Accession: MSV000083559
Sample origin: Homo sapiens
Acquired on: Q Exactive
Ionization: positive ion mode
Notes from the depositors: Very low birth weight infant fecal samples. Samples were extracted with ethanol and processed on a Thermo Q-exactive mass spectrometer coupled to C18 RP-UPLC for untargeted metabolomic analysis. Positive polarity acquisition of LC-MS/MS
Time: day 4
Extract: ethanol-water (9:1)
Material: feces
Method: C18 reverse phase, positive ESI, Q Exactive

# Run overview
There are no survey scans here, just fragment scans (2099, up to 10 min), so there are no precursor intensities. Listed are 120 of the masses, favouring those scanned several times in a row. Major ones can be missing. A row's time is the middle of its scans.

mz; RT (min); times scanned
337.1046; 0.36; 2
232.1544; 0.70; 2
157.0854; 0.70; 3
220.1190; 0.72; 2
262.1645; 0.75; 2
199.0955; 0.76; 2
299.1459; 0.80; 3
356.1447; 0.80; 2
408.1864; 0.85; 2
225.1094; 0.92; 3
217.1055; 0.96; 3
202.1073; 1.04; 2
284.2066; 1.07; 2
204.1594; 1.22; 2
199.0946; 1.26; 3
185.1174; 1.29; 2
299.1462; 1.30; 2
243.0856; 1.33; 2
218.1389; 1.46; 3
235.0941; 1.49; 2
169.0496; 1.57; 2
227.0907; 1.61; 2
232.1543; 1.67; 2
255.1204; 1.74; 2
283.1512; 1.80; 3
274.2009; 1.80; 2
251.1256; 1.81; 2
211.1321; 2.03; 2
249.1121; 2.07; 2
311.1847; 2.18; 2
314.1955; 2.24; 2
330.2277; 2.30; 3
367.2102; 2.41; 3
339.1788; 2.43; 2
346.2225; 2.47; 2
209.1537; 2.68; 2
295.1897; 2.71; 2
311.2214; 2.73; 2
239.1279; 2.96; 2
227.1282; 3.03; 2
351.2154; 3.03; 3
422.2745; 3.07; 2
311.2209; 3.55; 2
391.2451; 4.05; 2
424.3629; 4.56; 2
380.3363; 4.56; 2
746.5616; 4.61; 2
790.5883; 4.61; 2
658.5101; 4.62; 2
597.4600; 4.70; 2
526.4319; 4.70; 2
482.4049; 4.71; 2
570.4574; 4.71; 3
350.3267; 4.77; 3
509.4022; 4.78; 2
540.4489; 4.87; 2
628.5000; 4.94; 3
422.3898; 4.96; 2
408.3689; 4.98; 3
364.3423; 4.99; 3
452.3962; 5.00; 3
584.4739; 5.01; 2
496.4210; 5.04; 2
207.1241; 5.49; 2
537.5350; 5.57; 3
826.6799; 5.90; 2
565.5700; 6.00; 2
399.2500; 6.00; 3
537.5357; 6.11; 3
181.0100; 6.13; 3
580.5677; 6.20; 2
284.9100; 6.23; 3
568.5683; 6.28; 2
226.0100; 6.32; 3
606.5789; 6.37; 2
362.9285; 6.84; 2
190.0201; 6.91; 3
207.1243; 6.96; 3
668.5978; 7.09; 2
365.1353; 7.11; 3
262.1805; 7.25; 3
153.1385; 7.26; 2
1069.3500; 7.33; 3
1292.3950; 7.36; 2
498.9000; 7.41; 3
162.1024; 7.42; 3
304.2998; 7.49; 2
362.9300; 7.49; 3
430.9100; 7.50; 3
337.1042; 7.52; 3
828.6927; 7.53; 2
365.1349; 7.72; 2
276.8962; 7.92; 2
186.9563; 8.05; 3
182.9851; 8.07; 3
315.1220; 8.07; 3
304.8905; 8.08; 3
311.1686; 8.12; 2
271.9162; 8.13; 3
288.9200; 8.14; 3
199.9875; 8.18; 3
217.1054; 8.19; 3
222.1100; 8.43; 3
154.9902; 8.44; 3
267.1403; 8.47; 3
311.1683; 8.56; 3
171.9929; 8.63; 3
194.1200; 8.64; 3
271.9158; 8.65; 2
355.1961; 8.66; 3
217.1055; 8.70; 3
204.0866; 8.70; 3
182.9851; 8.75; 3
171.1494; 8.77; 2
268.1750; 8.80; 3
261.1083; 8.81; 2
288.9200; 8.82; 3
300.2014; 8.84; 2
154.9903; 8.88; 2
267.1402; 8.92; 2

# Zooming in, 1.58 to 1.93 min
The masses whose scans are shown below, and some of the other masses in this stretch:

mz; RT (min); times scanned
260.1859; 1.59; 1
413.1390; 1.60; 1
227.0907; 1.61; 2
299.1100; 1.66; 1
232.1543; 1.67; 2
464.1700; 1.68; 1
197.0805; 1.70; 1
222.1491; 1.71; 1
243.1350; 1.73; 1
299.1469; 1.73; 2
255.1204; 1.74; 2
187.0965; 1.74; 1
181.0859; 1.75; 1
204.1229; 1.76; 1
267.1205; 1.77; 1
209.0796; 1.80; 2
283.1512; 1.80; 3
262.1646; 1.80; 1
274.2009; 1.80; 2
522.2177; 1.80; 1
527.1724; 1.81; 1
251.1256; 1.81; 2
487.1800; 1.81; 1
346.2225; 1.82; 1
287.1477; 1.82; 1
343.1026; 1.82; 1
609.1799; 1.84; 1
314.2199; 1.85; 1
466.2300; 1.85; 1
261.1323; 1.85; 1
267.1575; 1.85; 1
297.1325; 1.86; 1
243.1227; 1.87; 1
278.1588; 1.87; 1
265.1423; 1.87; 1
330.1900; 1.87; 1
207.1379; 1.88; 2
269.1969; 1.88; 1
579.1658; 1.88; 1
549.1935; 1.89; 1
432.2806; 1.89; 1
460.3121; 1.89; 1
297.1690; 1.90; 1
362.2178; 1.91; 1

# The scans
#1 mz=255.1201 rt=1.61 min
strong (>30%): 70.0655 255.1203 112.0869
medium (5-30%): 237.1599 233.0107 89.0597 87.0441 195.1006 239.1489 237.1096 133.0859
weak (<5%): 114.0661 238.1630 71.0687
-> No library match. No formula scored well. Fragments with one fitting formula: 89.0597 C4H9O2+, 87.0441 C4H7O2+, 70.0655 C4H8N+.

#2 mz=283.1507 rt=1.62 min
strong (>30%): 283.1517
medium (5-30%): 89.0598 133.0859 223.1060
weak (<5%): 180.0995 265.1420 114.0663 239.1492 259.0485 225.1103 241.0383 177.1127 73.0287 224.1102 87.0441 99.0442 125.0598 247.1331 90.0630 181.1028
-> Ion C13H24NaO5+, likely [M+Na]+ of C13H24O5; structure open. This scan alone may not settle the call. Estimated probability 0.83.
Assigned peaks: 283.1517 precursor; 265.1420 C13H22NaO4+ (loss of H2O); 177.1127 C8H17O4+; 133.0859 C6H13O3+; 125.0598 C7H9O2+; 99.0442 C5H7O2+; 89.0598 C4H9O2+; 87.0441 C4H7O2+; 73.0287 C3H5O2+

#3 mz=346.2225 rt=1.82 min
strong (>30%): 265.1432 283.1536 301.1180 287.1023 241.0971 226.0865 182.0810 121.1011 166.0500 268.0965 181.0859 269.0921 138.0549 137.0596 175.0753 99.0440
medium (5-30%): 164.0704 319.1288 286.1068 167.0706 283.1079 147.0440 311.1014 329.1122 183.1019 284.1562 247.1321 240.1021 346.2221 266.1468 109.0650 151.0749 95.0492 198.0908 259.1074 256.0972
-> Tentative composition C17H32NO6+. This scan alone may not settle the call. Estimated probability 0.83.
Assigned peaks: 346.2221 precursor; 283.1536 C15H23O5+; 265.1432 C15H21O4+; 247.1321 C15H19O3+; 183.1019 C10H15O3+; 182.0810 C9H12NO3+; 181.0859 C10H13O3+; 175.0753 C11H11O2+; 167.0706 C9H11O3+; 166.0500 C8H8NO3+; 164.0704 C9H10NO2+; 151.0749 C9H11O2+; 147.0440 C9H7O2+; 137.0596 C8H9O2+; 121.1011 C9H13+; 109.0650 C7H9O+; 99.0440 C5H7O2+; 95.0492 C6H7O+

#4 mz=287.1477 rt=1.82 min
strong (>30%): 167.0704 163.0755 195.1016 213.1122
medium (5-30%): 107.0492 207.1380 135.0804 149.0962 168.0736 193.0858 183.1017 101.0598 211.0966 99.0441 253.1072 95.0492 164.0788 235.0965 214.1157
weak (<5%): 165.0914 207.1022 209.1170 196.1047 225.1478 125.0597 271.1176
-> Ion C14H23O6+, likely [M+H]+ of C14H22O6; structure open. Estimated probability 0.86.
Chance of each structure for C14H22O6 [M+H]+: 0.14 COc1cc(CCCO)cc(OC)c1OC(CO)CO; 0.86 something else
Assigned peaks: 271.1176 C13H19O6+ (loss of CH4); 253.1072 C13H17O5+; 235.0965 C13H15O4+; 225.1478 C13H21O3+ (loss of CH2O3); 213.1122 C11H17O4+ (loss of C3H6O2); 211.0966 C11H15O4+ (loss of C3H8O2); 209.1170 C12H17O3+ (loss of C2H6O3); 207.1380 C13H19O2+ (loss of CH4O4); 207.1022 C12H15O3+; 195.1016 C11H15O3+ (loss of C3H8O3); 193.0858 C11H13O3+; 183.1017 C10H15O3+; 167.0704 C9H11O3+; 165.0914 C10H13O2+; 149.0962 C10H13O+; 135.0804 C9H11O+; 125.0597 C7H9O2+; 107.0492 C7H7O+; 101.0598 C5H9O2+; 99.0441 C5H7O2+; 95.0492 C6H7O+

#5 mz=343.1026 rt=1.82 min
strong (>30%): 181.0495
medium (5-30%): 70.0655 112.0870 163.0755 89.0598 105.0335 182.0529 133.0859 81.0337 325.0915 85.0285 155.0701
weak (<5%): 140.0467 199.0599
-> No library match. Tentative formulas, best first: C16H15N4O5+ 0.21. Neutral losses: C6H10O5 to 181.0495. Fragments with one fitting formula: 89.0598 C4H9O2+, 85.0285 C4H5O2+, 70.0655 C4H8N+.

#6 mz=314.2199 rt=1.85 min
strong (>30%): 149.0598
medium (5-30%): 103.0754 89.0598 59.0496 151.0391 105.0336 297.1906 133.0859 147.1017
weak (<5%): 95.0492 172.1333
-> [M+NH4]+ of C13H28O7; best candidate, uncertain: hexaethylene glycol monomethyl ether, COCCOCCOCCOCCOCCOCCO. Estimated probability 0.70. Class: Organooxygen compounds.
Chance of each structure for C13H28O7 [M+NH4]+: 0.70 hexaethylene glycol monomethyl ether, COCCOCCOCCOCCOCCOCCO; 0.30 something else
Assigned peaks: 297.1906 C13H29O7+ (loss of NH3); 172.1333 C9H18NO2+; 149.0598 C9H9O2+; 147.1017 C7H15O3+; 133.0859 C6H13O3+; 105.0336 C7H5O+; 103.0754 C5H11O2+; 95.0492 C6H7O+; 89.0598 C4H9O2+; 59.0496 C3H7O+

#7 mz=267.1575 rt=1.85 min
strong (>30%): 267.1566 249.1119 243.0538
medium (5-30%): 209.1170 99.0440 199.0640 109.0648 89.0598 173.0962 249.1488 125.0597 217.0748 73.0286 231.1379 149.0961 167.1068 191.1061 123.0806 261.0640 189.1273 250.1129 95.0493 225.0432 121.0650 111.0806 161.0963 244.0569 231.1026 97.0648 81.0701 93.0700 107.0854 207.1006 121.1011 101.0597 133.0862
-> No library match. No formula scored well. Neutral losses: 2 H2O to 231.1379, C6H10O4 to 121.1011. Fragments with one fitting formula: 121.1011 C9H13+, 107.0854 C8H11+, 93.0700 C7H9+, 89.0598 C4H9O2+, 81.0701 C6H9+, 73.0286 C3H5O2+.

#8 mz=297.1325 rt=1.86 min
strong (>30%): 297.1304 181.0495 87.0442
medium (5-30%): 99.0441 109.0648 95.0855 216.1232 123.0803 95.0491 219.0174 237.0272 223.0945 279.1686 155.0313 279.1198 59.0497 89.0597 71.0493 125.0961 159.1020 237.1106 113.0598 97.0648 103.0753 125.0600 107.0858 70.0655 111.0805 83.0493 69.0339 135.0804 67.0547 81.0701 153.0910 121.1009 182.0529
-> Tentative composition C13H22NaO6+. This scan alone may not settle the call. Estimated probability 0.63.
Assigned peaks: 297.1304 precursor; 279.1198 C13H20NaO5+ (loss of H2O); 237.1106 C11H18NaO4+ (loss of C2H4O2); 223.0945 C10H16NaO4+ (loss of C3H6O2); 159.1020 C8H15O3+; 155.0313 C5H8NaO4+; 153.0910 C9H13O2+; 135.0804 C9H11O+; 125.0961 C8H13O+; 125.0600 C7H9O2+; 123.0803 C8H11O+; 121.1009 C9H13+; 113.0598 C6H9O2+; 111.0805 C7H11O+; 109.0648 C7H9O+; 107.0858 C8H11+; 103.0753 C5H11O2+; 99.0441 C5H7O2+; 97.0648 C6H9O+; 95.0855 C7H11+; 95.0491 C6H7O+; 89.0597 C4H9O2+; 87.0442 C4H7O2+; 83.0493 C5H7O+; 81.0701 C6H9+; 71.0493 C4H7O+; 69.0339 C4H5O+; 67.0547 C5H7+; 59.0497 C3H7O+

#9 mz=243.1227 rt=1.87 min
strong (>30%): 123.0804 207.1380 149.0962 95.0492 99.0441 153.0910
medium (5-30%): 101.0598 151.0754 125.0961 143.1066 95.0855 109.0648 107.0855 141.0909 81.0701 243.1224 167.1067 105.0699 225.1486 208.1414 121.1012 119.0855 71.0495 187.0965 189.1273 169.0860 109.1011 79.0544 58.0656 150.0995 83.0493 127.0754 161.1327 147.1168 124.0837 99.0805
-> Ion C12H19O5+, likely [M+H]+ of C12H18O5; structure open. Estimated probability 0.87.
Assigned peaks: 243.1224 precursor; 187.0965 C9H15O4+ (loss of C3H4O); 169.0860 C9H13O3+ (loss of C3H6O2); 167.1067 C10H15O2+ (loss of C2H4O3); 153.0910 C9H13O2+ (loss of C3H6O3); 151.0754 C9H11O2+ (loss of C3H8O3); 149.0962 C10H13O+ (loss of C2H6O4); 147.1168 C11H15+ (loss of CH4O5); 143.1066 C8H15O2+; 141.0909 C8H13O2+; 127.0754 C7H11O2+; 125.0961 C8H13O+; 123.0804 C8H11O+; 121.1012 C9H13+; 119.0855 C9H11+; 109.1011 C8H13+; 109.0648 C7H9O+; 107.0855 C8H11+; 105.0699 C8H9+; 101.0598 C5H9O2+; 99.0805 C6H11O+; 99.0441 C5H7O2+; 95.0855 C7H11+; 95.0492 C6H7O+; 83.0493 C5H7O+; 81.0701 C6H9+; 79.0544 C6H7+; 71.0495 C4H7O+

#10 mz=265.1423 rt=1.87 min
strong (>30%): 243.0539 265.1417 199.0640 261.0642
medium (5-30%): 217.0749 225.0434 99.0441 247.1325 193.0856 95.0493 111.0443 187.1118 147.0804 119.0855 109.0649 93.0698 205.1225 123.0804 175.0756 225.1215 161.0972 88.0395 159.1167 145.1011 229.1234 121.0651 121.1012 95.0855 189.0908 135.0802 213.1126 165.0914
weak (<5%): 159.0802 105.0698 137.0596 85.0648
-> Ion formula C15H21O4+; adduct and structure open. This scan alone may not settle the call. Much of the strong signal is not assigned to this ion.

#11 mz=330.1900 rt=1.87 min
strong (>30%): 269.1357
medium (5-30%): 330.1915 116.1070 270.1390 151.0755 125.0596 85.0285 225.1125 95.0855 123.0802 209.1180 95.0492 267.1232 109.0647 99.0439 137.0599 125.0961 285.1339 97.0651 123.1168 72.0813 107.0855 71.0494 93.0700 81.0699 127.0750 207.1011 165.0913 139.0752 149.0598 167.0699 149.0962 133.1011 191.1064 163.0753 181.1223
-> Tentative composition C16H28NO6+. Estimated probability 0.85.
Assigned peaks: 330.1915 precursor; 285.1339 C14H21O6+ (loss of C2H7N); 267.1232 C14H19O5+; 225.1125 C12H17O4+; 209.1180 C12H17O3+; 181.1223 C11H17O2+; 167.0699 C9H11O3+; 165.0913 C10H13O2+; 163.0753 C10H11O2+; 151.0755 C9H11O2+; 149.0962 C10H13O+; 149.0598 C9H9O2+; 139.0752 C8H11O2+; 137.0599 C8H9O2+; 133.1011 C10H13+; 127.0750 C7H11O2+; 125.0961 C8H13O+; 125.0596 C7H9O2+; 123.1168 C9H15+; 123.0802 C8H11O+; 116.1070 C6H14NO+; 109.0647 C7H9O+; 107.0855 C8H11+; 99.0439 C5H7O2+; 97.0651 C6H9O+; 95.0855 C7H11+; 95.0492 C6H7O+; 93.0700 C7H9+; 85.0285 C4H5O2+; 81.0699 C6H9+; 72.0813 C4H10N+; 71.0494 C4H7O+

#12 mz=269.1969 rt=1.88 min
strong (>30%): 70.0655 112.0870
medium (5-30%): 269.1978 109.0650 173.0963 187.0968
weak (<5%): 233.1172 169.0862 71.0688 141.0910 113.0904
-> Tentative composition C13H25N4O2+. Estimated probability 0.71.
Assigned peaks: 269.1978 precursor; 141.0910 C8H13O2+; 112.0870 C5H10N3+; 109.0650 C7H9O+; 70.0655 C4H8N+

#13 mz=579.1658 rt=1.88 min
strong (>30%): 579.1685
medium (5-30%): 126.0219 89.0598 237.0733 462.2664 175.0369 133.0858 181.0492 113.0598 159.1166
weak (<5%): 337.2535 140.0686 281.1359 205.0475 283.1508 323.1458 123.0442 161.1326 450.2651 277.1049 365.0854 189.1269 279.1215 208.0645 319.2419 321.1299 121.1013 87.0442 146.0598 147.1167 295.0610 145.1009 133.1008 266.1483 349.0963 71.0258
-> Ion C25H32NaO14+, likely [M+Na]+ of C25H32O14; structure open. This scan alone may not settle the call. Estimated probability 0.89.
Assigned peaks: 579.1685 precursor; 349.0963 C10H21O13+; 323.1458 C15H24NaO6+; 321.1299 C15H22NaO6+; 295.0610 C17H11O5+; 283.1508 C13H24NaO5+; 281.1359 C13H22NaO5+; 277.1049 C13H18NaO5+; 237.0733 C10H14NaO5+; 205.0475 C9H10NaO4+; 189.1269 C13H17O+; 181.0492 C9H9O4+; 175.0369 C8H8NaO3+; 161.1326 C12H17+; 159.1166 C12H15+; 147.1167 C11H15+; 145.1009 C11H13+; 133.1008 C10H13+; 133.0858 C6H13O3+; 123.0442 C7H7O2+; 121.1013 C9H13+; 113.0598 C6H9O2+; 89.0598 C4H9O2+; 87.0442 C4H7O2+

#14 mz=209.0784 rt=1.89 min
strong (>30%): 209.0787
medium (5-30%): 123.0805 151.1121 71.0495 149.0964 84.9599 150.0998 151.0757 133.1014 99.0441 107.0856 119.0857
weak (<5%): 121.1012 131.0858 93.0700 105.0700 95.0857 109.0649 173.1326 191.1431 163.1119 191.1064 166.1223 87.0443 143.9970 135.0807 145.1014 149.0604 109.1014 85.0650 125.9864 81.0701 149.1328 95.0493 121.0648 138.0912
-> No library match. No formula scored well. Fragments with one fitting formula: 109.1014 C8H13+, 107.0856 C8H11+, 95.0857 C7H11+, 93.0700 C7H9+, 87.0443 C4H7O2+, 81.0701 C6H9+.

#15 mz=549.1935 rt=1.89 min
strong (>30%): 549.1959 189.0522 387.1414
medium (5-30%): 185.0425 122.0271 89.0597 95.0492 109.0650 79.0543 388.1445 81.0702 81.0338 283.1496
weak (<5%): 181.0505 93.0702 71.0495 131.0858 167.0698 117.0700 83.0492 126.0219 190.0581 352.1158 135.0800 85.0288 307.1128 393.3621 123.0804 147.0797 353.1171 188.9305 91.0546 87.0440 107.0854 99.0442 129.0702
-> Tentative composition C25H34NaO12+. Estimated probability 0.83.
Assigned peaks: 549.1959 precursor; 387.1414 C19H24NaO7+; 352.1158 C17H20O8+•; 189.0522 C9H10NaO3+; 185.0425 C6H10NaO5+; 181.0505 C9H9O4+; 167.0698 C9H11O3+; 147.0797 C10H11O+; 135.0800 C9H11O+; 131.0858 C10H11+; 129.0702 C10H9+; 123.0804 C8H11O+; 117.0700 C9H9+; 109.0650 C7H9O+; 107.0854 C8H11+; 99.0442 C5H7O2+; 95.0492 C6H7O+; 93.0702 C7H9+; 91.0546 C7H7+; 89.0597 C4H9O2+; 87.0440 C4H7O2+; 85.0288 C4H5O2+; 83.0492 C5H7O+; 81.0702 C6H9+; 81.0338 C5H5O+; 79.0543 C6H7+; 71.0495 C4H7O+

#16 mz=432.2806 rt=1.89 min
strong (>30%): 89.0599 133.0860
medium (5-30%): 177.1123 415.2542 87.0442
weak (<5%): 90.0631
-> [M+NH4]+ of C18H38O10, probably Nonaethylene glycol, OCCOCCOCCOCCOCCOCCOCCOCCOCCO. Estimated probability 0.88. Class: Organooxygen compounds.
Chance of each structure for C18H38O10 [M+NH4]+: 0.88 Nonaethylene glycol, OCCOCCOCCOCCOCCOCCOCCOCCOCCO; 0.12 something else
Assigned peaks: 415.2542 C18H39O10+ (loss of NH3); 177.1123 C8H17O4+ from *CCOCCOCCOCCO; 133.0860 C6H13O3+ from *CCOCCOCCO; 89.0599 C4H9O2+ from *CCOCCO; 87.0442 C4H7O2+

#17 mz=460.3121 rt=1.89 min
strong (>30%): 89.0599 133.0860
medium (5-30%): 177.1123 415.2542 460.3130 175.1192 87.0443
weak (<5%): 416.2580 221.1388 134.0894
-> [M+NH4]+ of C20H42O10; best candidate, uncertain: PEG-10EO, CCOCCOCCOCCOCCOCCOCCOCCOCCOCCO. Estimated probability 0.55. Class: Organooxygen compounds.
Chance of each structure for C20H42O10 [M+NH4]+: 0.55 PEG-10EO, CCOCCOCCOCCOCCOCCOCCOCCOCCOCCO; 0.45 something else
Assigned peaks: 460.3130 precursor; 415.2542 C18H39O10+ (loss of C2H7N); 221.1388 C10H21O5+; 177.1123 C8H17O4+; 133.0860 C6H13O3+; 89.0599 C4H9O2+; 87.0443 C4H7O2+

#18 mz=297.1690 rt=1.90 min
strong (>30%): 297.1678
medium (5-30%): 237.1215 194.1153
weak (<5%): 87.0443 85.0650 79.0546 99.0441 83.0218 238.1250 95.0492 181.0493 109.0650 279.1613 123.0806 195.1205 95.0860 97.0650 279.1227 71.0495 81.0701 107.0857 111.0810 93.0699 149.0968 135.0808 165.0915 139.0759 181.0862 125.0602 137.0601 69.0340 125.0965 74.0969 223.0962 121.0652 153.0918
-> Tentative composition C14H26NaO5+. Estimated probability 0.59.
Assigned peaks: 297.1678 precursor; 153.0918 C9H13O2+; 149.0968 C10H13O+; 139.0759 C8H11O2+; 137.0601 C8H9O2+; 135.0808 C9H11O+; 125.0965 C8H13O+; 125.0602 C7H9O2+; 123.0806 C8H11O+; 121.0652 C8H9O+; 111.0810 C7H11O+; 109.0650 C7H9O+; 107.0857 C8H11+; 99.0441 C5H7O2+; 97.0650 C6H9O+; 95.0860 C7H11+; 95.0492 C6H7O+; 93.0699 C7H9+; 87.0443 C4H7O2+; 85.0650 C5H9O+; 81.0701 C6H9+; 79.0546 C6H7+; 71.0495 C4H7O+; 69.0340 C4H5O+

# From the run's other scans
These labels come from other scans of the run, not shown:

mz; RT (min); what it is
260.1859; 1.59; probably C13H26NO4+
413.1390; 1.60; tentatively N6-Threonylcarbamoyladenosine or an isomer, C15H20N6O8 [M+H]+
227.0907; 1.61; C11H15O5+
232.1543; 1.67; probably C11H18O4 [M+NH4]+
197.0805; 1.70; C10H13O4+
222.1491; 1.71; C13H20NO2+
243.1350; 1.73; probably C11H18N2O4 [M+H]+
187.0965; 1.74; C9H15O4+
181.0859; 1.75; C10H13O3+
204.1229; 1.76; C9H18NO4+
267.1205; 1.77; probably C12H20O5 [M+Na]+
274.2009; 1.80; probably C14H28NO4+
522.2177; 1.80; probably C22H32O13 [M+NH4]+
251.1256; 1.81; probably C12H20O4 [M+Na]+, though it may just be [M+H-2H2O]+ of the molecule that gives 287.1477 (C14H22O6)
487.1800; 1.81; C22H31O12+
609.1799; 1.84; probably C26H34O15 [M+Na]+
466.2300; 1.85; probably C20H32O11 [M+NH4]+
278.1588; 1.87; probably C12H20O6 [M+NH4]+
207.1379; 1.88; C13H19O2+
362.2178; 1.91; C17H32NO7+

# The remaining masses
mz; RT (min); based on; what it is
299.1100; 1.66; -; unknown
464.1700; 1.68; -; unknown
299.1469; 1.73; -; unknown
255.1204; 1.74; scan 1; unknown
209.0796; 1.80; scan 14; unknown
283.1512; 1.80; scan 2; probably C13H24O5 [M+Na]+
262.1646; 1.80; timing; probably [M+NH4]+ of the molecule that gives 267.1205 (C12H20O5)
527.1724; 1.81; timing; probably [M+Na]+ of the molecule that gives 522.2177 (C22H32O13)
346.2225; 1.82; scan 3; tentatively C17H32NO6+
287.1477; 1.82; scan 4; probably C14H22O6 [M+H]+
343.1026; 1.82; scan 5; unknown
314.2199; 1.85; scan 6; tentatively hexaethylene glycol monomethyl ether, C13H28O7 [M+NH4]+, usually a lab contaminant
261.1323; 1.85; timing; probably [M+H]+ of the molecule that gives 278.1588 (C12H20O6)
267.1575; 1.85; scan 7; unknown
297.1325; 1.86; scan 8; tentatively C13H22NaO6+
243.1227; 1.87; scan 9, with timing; probably [M+H-H2O]+ of the molecule that gives 278.1588 (C12H20O6)
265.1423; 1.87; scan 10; probably C15H21O4+ (the spectrum may be mixed)
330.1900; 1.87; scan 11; tentatively C16H28NO6+
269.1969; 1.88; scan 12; tentatively C13H25N4O2+
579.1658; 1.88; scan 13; probably C25H32O14 [M+Na]+
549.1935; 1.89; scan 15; tentatively C25H34NaO12+
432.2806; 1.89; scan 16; likely Nonaethylene glycol, C18H38O10 [M+NH4]+, usually a lab contaminant
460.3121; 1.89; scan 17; tentatively PEG-10EO, C20H42O10 [M+NH4]+, usually a lab contaminant
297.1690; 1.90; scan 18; tentatively C14H26NaO5+

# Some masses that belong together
- At 1.77 min, 2 masses probably come from one molecule, C12H20O5: 267.1205 [M+Na]+ and 262.1646 [M+NH4]+.
- At 1.80 min, 2 masses probably come from one molecule, C22H32O13: 522.2177 [M+NH4]+ and 527.1724 [M+Na]+.
- At 1.87 min, 3 masses probably come from one molecule, C12H20O6: 278.1588 [M+NH4]+, 261.1323 [M+H]+ and 243.1227 [M+H-H2O]+.